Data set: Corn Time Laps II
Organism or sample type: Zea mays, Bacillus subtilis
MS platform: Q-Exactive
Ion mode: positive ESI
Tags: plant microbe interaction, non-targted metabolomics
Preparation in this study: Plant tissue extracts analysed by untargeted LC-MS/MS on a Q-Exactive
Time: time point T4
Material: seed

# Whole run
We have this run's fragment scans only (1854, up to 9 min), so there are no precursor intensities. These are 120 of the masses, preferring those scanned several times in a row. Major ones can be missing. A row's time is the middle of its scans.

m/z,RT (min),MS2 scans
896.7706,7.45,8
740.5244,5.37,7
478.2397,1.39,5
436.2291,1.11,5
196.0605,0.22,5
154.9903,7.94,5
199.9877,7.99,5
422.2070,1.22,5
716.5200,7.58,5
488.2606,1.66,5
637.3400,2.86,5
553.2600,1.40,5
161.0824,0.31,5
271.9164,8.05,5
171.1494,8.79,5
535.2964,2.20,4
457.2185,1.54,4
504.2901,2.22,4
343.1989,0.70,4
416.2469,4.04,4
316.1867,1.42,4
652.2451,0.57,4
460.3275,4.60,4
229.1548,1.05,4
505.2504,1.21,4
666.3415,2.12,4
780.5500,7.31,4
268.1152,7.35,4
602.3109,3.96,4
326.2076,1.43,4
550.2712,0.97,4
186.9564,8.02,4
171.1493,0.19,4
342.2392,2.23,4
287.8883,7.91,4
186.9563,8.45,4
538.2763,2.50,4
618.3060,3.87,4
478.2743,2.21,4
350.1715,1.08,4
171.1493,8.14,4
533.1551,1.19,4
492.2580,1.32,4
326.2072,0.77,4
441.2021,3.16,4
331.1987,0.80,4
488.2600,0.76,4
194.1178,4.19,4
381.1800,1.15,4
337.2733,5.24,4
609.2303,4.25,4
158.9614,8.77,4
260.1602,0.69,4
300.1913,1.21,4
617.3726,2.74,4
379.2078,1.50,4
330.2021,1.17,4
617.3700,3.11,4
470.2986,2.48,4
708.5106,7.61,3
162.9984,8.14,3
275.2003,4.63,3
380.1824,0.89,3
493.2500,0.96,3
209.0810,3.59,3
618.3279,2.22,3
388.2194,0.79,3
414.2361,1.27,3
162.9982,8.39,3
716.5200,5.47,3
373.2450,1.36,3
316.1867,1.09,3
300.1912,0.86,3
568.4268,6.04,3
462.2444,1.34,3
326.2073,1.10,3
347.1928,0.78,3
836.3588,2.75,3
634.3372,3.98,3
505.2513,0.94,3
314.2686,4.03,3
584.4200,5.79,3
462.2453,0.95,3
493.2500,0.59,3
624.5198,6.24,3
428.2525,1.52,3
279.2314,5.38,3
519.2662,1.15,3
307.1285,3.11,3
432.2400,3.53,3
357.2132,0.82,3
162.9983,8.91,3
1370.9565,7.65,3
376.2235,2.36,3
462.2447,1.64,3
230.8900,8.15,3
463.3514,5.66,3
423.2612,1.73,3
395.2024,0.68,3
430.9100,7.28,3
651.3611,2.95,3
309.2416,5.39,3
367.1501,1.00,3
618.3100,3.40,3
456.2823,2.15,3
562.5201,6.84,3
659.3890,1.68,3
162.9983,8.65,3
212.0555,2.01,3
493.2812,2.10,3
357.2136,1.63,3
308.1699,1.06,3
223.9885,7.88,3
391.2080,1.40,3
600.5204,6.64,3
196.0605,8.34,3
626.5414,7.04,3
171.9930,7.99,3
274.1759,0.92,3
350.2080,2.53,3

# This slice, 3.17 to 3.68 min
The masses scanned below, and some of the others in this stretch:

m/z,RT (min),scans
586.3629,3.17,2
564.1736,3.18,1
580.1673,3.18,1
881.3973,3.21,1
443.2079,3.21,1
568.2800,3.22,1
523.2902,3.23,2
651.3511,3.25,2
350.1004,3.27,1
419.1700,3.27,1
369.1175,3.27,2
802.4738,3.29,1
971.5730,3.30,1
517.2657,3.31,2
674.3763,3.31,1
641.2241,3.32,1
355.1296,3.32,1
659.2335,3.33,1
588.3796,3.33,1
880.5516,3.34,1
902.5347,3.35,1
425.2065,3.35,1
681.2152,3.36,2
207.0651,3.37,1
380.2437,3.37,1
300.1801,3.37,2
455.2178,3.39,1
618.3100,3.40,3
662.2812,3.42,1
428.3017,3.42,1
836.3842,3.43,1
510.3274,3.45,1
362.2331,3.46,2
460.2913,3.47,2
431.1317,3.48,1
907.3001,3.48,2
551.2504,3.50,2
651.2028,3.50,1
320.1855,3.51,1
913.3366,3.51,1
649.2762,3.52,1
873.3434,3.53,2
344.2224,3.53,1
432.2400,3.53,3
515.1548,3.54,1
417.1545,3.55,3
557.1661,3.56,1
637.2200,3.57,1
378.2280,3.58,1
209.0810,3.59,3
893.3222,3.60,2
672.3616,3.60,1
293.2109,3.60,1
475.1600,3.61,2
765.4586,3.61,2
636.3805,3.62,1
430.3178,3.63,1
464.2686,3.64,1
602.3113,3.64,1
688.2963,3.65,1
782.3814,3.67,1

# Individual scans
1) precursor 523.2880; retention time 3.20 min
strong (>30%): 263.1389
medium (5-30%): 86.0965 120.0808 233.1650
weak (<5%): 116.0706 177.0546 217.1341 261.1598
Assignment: Composition C29H39N4O5+; not identified further.
Peak formulas, by exact mass:
  263.1389 C14H19N2O3+
  261.1598 C15H21N2O2+
  233.1650 C14H21N2O+
  120.0808 C8H10N+
  86.0965 C5H12N+

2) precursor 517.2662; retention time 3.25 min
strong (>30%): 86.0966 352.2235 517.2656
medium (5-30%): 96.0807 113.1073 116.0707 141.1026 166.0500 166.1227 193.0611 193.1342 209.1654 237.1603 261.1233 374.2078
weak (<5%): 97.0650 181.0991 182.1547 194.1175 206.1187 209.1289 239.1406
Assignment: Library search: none. Ranked ion formulas (unconfirmed): C26H37N4O7+, score 0.09. Small ions: 141.1026 C7H13N2O+, 116.0707 C5H10NO2+, 113.1073 C6H13N2+, 96.0807 C6H10N+, 86.0966 C5H12N+. Commonly read as 86.0966 (leucine or isoleucine immonium), though other structures fit.

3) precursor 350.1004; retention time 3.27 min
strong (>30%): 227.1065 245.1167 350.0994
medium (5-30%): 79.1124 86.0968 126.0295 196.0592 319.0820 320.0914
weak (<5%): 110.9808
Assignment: Ion formula probably C18H17NNaO5+.
Peak formulas, by exact mass:
  350.0994 C18H17NNaO5+ (precursor)
  319.0820 C17H14NNaO4+•
  245.1167 C15H17O3+
  227.1065 C15H15O2+
  196.0592 C7H11NNaO4+

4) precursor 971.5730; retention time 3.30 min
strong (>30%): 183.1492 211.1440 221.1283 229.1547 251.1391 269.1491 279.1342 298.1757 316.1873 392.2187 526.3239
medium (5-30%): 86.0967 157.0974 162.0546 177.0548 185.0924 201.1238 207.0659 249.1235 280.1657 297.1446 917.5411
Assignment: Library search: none. No confident formula. Small ions: 157.0974 C7H13N2O2+, 86.0967 C5H12N+. Commonly read as 86.0967 (leucine or isoleucine immonium), though other structures fit.

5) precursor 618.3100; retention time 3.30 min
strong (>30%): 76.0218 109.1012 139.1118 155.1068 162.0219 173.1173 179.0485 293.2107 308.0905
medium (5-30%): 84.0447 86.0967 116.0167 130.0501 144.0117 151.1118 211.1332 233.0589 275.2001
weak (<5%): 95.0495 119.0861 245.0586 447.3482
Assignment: Likely formula C28H47N3O10S ([M+H]+, ion C28H48N3O10S+). Class: Carboxylic acids and derivatives.
Peak formulas, by exact mass:
  293.2107 C18H29O3+
  275.2001 C18H27O2+
  211.1332 C12H19O3+
  173.1173 C9H17O3+
  162.0219 C5H8NO3S+
  155.1068 C9H15O2+
  151.1118 C10H15O+
  144.0117 C5H6NO2S+
  139.1118 C9H15O+
  130.0501 C5H8NO3+
  119.0861 C9H11+
  116.0167 C4H6NOS+
  109.1012 C8H13+
  95.0495 C6H7O+
  86.0967 C5H12N+
  84.0447 C4H6NO+
  76.0218 C2H6NS+

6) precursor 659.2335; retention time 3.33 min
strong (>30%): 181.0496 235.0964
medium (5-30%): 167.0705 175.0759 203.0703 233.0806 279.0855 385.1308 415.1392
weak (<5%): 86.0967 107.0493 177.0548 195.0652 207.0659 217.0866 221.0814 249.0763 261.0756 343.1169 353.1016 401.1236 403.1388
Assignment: Ion formula probably C33H39O14+. Class: Furanoid lignans.
Peak formulas, by exact mass:
  415.1392 C22H23O8+
  353.1016 C20H17O6+
  279.0855 C14H15O6+
  261.0756 C14H13O5+
  235.0964 C13H15O4+
  233.0806 C13H13O4+
  221.0814 C12H13O4+
  203.0703 C12H11O3+
  181.0496 C9H9O4+
  175.0759 C11H11O2+
  167.0705 C9H11O3+
  107.0493 C7H7O+

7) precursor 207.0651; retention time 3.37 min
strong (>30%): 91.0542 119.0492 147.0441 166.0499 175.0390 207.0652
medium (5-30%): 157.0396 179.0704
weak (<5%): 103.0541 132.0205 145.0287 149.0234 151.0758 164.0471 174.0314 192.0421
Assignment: Composition C11H11O4+; not identified further. Class: Cinnamic acids and derivatives.
Peak formulas, by exact mass:
  207.0652 C11H11O4+ (precursor)
  179.0704 C10H11O3+ loss of CO
  175.0390 C10H7O3+ loss of CH4O
  147.0441 C9H7O2+ loss of C2H4O2
  119.0492 C8H7O+ loss of C3H4O3
  91.0542 C7H7+

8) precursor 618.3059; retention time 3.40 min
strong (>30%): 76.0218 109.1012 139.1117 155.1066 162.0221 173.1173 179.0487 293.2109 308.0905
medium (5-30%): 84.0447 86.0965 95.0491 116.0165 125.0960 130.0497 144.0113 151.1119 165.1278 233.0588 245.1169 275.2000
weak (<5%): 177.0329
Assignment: Likely formula C28H47N3O10S ([M+H]+, ion C28H48N3O10S+).
Peak formulas, by exact mass:
  293.2109 C18H29O3+
  275.2000 C18H27O2+
  245.1169 C15H17O3+
  173.1173 C9H17O3+
  165.1278 C11H17O+
  162.0221 C5H8NO3S+
  155.1066 C9H15O2+
  151.1119 C10H15O+
  144.0113 C5H6NO2S+
  139.1117 C9H15O+
  130.0497 C5H8NO3+
  125.0960 C8H13O+
  116.0165 C4H6NOS+
  109.1012 C8H13+
  95.0491 C6H7O+
  86.0965 C5H12N+
  84.0447 C4H6NO+
  76.0218 C2H6NS+

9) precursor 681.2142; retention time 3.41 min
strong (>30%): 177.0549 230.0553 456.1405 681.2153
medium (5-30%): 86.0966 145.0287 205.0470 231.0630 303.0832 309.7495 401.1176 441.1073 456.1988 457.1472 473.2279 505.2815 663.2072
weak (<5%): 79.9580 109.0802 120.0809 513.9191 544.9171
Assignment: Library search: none. Ranked ion formulas (unconfirmed): C31H41N2O11S2+, score 0.14. Small ions: 120.0809 C8H10N+, 86.0966 C5H12N+. Commonly read as 86.0966 (leucine or isoleucine immonium), though other structures fit.

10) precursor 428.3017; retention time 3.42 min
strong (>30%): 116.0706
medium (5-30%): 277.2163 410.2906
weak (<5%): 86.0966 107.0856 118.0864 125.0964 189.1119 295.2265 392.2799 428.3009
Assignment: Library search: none. Ranked ion formulas (unconfirmed): C23H42NO6+, score 0.84. If right, neutral C23H41NO6, [M+H]+. Under C23H42NO6+: peaks explained: 410.2906 C23H40NO5+, 277.2163 C18H29O2+, 116.0706 C5H10NO2+. Mass differences fit H2O to 410.2906.

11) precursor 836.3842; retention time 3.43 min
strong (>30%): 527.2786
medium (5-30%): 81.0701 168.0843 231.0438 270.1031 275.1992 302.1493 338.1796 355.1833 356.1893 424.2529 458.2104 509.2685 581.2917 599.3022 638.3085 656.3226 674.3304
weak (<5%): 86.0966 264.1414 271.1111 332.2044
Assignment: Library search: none. No confident formula. Mass differences fit C6H10O5 to 674.3304, C6H12O6 to 656.3226. Small ions: 81.0701 C6H9+.

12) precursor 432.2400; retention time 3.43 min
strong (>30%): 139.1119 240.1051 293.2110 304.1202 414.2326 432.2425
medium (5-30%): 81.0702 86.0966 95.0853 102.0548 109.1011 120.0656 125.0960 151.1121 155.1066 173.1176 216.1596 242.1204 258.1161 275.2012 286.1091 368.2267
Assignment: Likely formula C21H37NO6S ([M+H]+, ion C21H38NO6S+).
Peak formulas, by exact mass:
  432.2425 C21H38NO6S+ (precursor)
  414.2326 C21H36NO5S+ loss of H2O
  368.2267 C20H34NO3S+ loss of CH2O2 + H2O
  304.1202 C13H22NO5S+
  293.2110 C18H29O3+
  275.2012 C18H27O2+
  258.1161 C12H20NO3S+
  242.1204 C12H20NO2S+
  240.1051 C12H18NO2S+
  216.1596 C11H22NO3+
  173.1176 C9H17O3+
  155.1066 C9H15O2+
  151.1121 C10H15O+
  139.1119 C9H15O+
  125.0960 C8H13O+
  120.0656 C4H10NO3+
  109.1011 C8H13+
  102.0548 C4H8NO2+
  95.0853 C7H11+
  86.0966 C5H12N+
  81.0702 C6H9+

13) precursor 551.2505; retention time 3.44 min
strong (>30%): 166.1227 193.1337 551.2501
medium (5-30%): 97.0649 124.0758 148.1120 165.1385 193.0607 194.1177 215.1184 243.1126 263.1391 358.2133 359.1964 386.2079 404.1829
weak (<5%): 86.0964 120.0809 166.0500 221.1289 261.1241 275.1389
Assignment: Ion formula probably C29H35N4O7+.
Peak formulas, by exact mass:
  551.2501 C29H35N4O7+ (precursor)
  404.1829 C20H26N3O6+
  386.2079 C21H28N3O4+
  359.1964 C20H27N2O4+
  358.2133 C20H28N3O3+
  275.1389 C15H19N2O3+
  263.1391 C14H19N2O3+
  261.1241 C14H17N2O3+
  243.1126 C14H15N2O2+
  221.1289 C12H17N2O2+
  215.1184 C13H15N2O+
  194.1177 C11H16NO2+
  193.1337 C11H17N2O+
  193.0607 C9H9N2O3+
  166.1227 C10H16NO+
  166.0500 C8H8NO3+
  165.1385 C10H17N2+
  148.1120 C10H14N+
  124.0758 C7H10NO+
  120.0809 C8H10N+
  97.0649 C6H9O+
  86.0964 C5H12N+

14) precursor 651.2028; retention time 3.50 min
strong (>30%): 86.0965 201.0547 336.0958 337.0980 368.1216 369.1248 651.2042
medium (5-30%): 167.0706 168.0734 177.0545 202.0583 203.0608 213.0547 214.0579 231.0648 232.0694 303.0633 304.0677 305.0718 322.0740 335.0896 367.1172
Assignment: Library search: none. No confident formula. Small ions: 86.0965 C5H12N+. Commonly read as 86.0965 (leucine or isoleucine immonium), though other structures fit.

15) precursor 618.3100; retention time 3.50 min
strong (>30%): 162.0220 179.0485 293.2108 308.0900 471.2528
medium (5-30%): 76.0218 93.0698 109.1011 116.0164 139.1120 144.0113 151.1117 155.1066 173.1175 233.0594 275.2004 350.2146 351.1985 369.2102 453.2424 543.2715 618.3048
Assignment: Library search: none. Ranked ion formulas (unconfirmed): C33H48NO8S+, score 0.53. Under C33H48NO8S+: assigned ions: 471.2528 C31H35O4+, 453.2424 C31H33O3+, 369.2102 C20H33O4S+, 351.1985 C20H31O3S+, 350.2146 C20H32NO2S+, 293.2108 C18H29O3+, 275.2004 C18H27O2+, 233.0594 C16H9O2+, 179.0485 C13H7O+, 173.1175 C9H17O3+, 162.0220 C5H8NO3S+, 155.1066 C9H15O2+, 151.1117 C10H15O+, 144.0113 C5H6NO2S+, 139.1120 C9H15O+, 116.0164 C4H6NOS+, 109.1011 C8H13+, 93.0698 C7H9+, 76.0218 C2H6NS+.

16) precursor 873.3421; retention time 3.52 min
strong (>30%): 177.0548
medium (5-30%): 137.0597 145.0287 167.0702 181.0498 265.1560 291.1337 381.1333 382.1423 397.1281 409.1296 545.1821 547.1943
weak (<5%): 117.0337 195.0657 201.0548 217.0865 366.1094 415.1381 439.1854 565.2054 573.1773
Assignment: Ion formula probably C46H53N2O15+.
Peak formulas, by exact mass:
  545.1821 C31H29O9+
  382.1423 C25H20NO3+
  291.1337 C15H19N2O4+
  265.1560 C14H21N2O3+
  181.0498 C9H9O4+
  177.0548 C10H9O3+
  167.0702 C9H11O3+
  145.0287 C9H5O2+
  137.0597 C8H9O2+

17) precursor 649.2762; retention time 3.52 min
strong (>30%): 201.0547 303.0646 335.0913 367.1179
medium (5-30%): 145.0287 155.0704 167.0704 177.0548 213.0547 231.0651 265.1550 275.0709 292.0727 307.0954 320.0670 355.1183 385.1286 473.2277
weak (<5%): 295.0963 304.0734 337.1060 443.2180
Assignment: Likely formula C35H40N2O10 ([M+H]+, ion C35H41N2O10+).
Peak formulas, by exact mass:
  473.2277 C25H33N2O7+
  443.2180 C24H31N2O6+
  385.1286 C21H21O7+
  367.1179 C21H19O6+
  355.1183 C20H19O6+
  337.1060 C20H17O5+
  335.0913 C20H15O5+
  320.0670 C19H12O5+•
  307.0954 C19H15O4+
  303.0646 C19H11O4+
  265.1550 C14H21N2O3+
  231.0651 C13H11O4+
  213.0547 C13H9O3+
  201.0547 C12H9O3+
  177.0548 C10H9O3+
  167.0704 C9H11O3+
  155.0704 C8H11O3+
  145.0287 C9H5O2+
Possible structures for C35H40N2O10 [M+H]+ (probability):
  COc1cc(C=CC(=O)NCCCCNC(=O)C=Cc2cc(OC)c3c(c2)C(CO)C(c2cc(OC)c(O)c(OC)c2)O3)ccc1O (in silico) 0.10
  something else 0.90

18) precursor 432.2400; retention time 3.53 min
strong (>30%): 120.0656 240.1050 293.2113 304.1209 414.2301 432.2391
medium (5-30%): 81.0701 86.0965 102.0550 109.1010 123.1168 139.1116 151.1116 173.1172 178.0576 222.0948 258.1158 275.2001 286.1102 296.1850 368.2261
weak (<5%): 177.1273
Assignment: Likely formula C21H37NO6S ([M+H]+, ion C21H38NO6S+).
Peak formulas, by exact mass:
  432.2391 C21H38NO6S+ (precursor)
  414.2301 C21H36NO5S+ loss of H2O
  368.2261 C20H34NO3S+ loss of CH2O2 + H2O
  304.1209 C13H22NO5S+
  296.1850 C16H26NO4+
  293.2113 C18H29O3+
  286.1102 C13H20NO4S+
  275.2001 C18H27O2+
  258.1158 C12H20NO3S+
  240.1050 C12H18NO2S+
  222.0948 C12H16NOS+
  177.1273 C12H17O+
  173.1172 C9H17O3+
  151.1116 C10H15O+
  139.1116 C9H15O+
  123.1168 C9H15+
  120.0656 C4H10NO3+
  109.1010 C8H13+
  102.0550 C4H8NO2+
  86.0965 C5H12N+
  81.0701 C6H9+

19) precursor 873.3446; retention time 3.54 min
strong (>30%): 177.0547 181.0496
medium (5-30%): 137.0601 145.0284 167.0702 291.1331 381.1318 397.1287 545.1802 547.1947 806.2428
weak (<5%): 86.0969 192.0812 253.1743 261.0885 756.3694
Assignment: Ion formula probably C46H53N2O15+.
Peak formulas, by exact mass:
  545.1802 C31H29O9+
  381.1318 C22H21O6+
  291.1331 C15H19N2O4+
  181.0496 C9H9O4+
  177.0547 C10H9O3+
  167.0702 C9H11O3+
  145.0284 C9H5O2+
  137.0601 C8H9O2+

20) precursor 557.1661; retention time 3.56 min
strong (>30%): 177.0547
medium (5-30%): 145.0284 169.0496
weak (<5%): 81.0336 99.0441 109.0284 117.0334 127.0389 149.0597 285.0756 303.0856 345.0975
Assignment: Composition C28H29O12+; not identified further. Class: Cinnamic acids and derivatives.
Peak formulas, by exact mass:
  177.0547 C10H9O3+
  169.0496 C8H9O4+
  145.0284 C9H5O2+

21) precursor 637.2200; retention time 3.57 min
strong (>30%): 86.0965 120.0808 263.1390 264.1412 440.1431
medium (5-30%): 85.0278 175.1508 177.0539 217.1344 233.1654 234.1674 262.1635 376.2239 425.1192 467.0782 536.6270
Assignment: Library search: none. No confident formula. Small ions: 120.0808 C8H10N+, 86.0965 C5H12N+, 85.0278 C4H5O2+. Commonly read as 120.0808 (phenylalanine immonium), 86.0965 (leucine or isoleucine immonium), though other structures fit.

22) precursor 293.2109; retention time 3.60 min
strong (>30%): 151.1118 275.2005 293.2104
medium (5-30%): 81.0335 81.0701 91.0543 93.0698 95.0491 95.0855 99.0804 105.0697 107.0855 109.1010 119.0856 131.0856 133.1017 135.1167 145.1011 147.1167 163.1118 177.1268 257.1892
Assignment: Composition C18H29O3+; not identified further.
Peak formulas, by exact mass:
  293.2104 C18H29O3+ (precursor)
  275.2005 C18H27O2+ loss of H2O
  257.1892 C18H25O+ loss of 2 H2O
  177.1268 C12H17O+
  163.1118 C11H15O+
  151.1118 C10H15O+
  147.1167 C11H15+
  145.1011 C11H13+
  135.1167 C10H15+
  133.1017 C10H13+
  131.0856 C10H11+
  119.0856 C9H11+
  109.1010 C8H13+
  107.0855 C8H11+
  105.0697 C8H9+
  99.0804 C6H11O+
  95.0855 C7H11+
  95.0491 C6H7O+
  93.0698 C7H9+
  91.0543 C7H7+
  81.0701 C6H9+
  81.0335 C5H5O+

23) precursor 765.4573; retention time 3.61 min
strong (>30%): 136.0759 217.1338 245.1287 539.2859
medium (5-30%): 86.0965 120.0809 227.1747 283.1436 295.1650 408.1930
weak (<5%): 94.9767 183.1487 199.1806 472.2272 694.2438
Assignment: Ion formula probably C41H61N6O8+.
Peak formulas, by exact mass:
  539.2859 C29H39N4O6+
  408.1930 C23H26N3O4+
  295.1650 C15H23N2O4+
  283.1436 C17H19N2O2+
  245.1287 C14H17N2O2+
  227.1747 C12H23N2O2+
  217.1338 C13H17N2O+
  136.0759 C8H10NO+
  120.0809 C8H10N+
  86.0965 C5H12N+

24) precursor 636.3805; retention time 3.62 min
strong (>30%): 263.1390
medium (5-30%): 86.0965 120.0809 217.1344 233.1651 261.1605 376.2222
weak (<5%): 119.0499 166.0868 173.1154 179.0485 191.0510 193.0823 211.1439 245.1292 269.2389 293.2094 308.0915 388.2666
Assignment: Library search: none. No confident formula. Small ions: 120.0809 C8H10N+, 86.0965 C5H12N+. Commonly read as 120.0809 (phenylalanine immonium), 86.0965 (leucine or isoleucine immonium), though other structures fit.

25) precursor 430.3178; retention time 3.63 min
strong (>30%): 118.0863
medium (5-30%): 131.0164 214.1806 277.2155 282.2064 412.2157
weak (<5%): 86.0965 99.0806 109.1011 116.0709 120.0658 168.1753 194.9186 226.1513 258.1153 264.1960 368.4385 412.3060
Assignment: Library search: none. Ranked ion formulas (unconfirmed): C23H44NO6+, score 0.43. Small ions: 118.0863 C5H12NO2+.

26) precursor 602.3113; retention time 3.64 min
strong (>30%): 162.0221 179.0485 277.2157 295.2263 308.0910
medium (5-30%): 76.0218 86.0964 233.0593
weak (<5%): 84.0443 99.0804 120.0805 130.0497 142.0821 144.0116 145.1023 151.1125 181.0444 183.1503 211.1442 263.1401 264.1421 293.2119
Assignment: Ion formula probably C28H48N3O9S+. Class: Carboxylic acids and derivatives.
Peak formulas, by exact mass:
  295.2263 C18H31O3+
  277.2157 C18H29O2+
  264.1421 C15H22NOS+
  162.0221 C5H8NO3S+
  144.0116 C5H6NO2S+
  86.0964 C5H12N+
  76.0218 C2H6NS+

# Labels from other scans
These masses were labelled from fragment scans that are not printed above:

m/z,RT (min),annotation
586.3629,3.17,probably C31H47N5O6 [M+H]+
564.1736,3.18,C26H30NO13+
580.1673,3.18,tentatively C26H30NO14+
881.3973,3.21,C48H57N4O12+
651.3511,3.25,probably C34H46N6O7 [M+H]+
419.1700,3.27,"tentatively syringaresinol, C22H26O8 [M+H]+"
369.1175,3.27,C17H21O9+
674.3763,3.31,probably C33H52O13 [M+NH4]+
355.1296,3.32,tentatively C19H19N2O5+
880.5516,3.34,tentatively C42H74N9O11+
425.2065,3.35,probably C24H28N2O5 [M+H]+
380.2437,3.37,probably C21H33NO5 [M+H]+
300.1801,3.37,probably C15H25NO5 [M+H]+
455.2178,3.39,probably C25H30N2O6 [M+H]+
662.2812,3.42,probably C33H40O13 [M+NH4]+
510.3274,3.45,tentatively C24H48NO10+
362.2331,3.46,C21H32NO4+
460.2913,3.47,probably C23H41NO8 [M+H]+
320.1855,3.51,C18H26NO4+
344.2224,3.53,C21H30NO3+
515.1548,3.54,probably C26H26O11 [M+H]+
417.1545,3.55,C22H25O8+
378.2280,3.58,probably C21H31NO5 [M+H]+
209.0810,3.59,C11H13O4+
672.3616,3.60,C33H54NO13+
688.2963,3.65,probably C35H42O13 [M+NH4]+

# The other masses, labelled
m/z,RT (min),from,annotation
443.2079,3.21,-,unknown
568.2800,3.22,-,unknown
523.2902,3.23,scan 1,C29H39N4O5+
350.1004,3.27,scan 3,tentatively C18H17NNaO5+
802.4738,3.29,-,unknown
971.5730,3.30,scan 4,unknown
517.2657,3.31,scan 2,unknown
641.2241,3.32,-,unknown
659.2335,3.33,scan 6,tentatively C33H39O14+
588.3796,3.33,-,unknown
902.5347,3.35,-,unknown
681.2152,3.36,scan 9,unknown
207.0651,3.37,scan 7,C11H11O4+
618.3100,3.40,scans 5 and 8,probably C28H47N3O10S [M+H]+
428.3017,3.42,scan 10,unknown
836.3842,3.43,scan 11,unknown
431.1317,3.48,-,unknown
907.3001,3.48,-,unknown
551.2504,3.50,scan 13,tentatively C29H35N4O7+
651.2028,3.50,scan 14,unknown
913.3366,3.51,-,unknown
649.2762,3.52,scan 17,probably C35H40N2O10 [M+H]+
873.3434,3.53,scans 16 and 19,tentatively C46H53N2O15+
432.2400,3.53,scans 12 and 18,probably C21H37NO6S [M+H]+
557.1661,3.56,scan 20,C28H29O12+
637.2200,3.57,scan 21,unknown
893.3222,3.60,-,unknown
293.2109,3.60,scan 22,C18H29O3+
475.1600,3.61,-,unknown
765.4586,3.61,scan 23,tentatively C41H61N6O8+
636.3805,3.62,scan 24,unknown
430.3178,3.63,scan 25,unknown
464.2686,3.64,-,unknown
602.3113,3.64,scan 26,tentatively C28H48N3O9S+
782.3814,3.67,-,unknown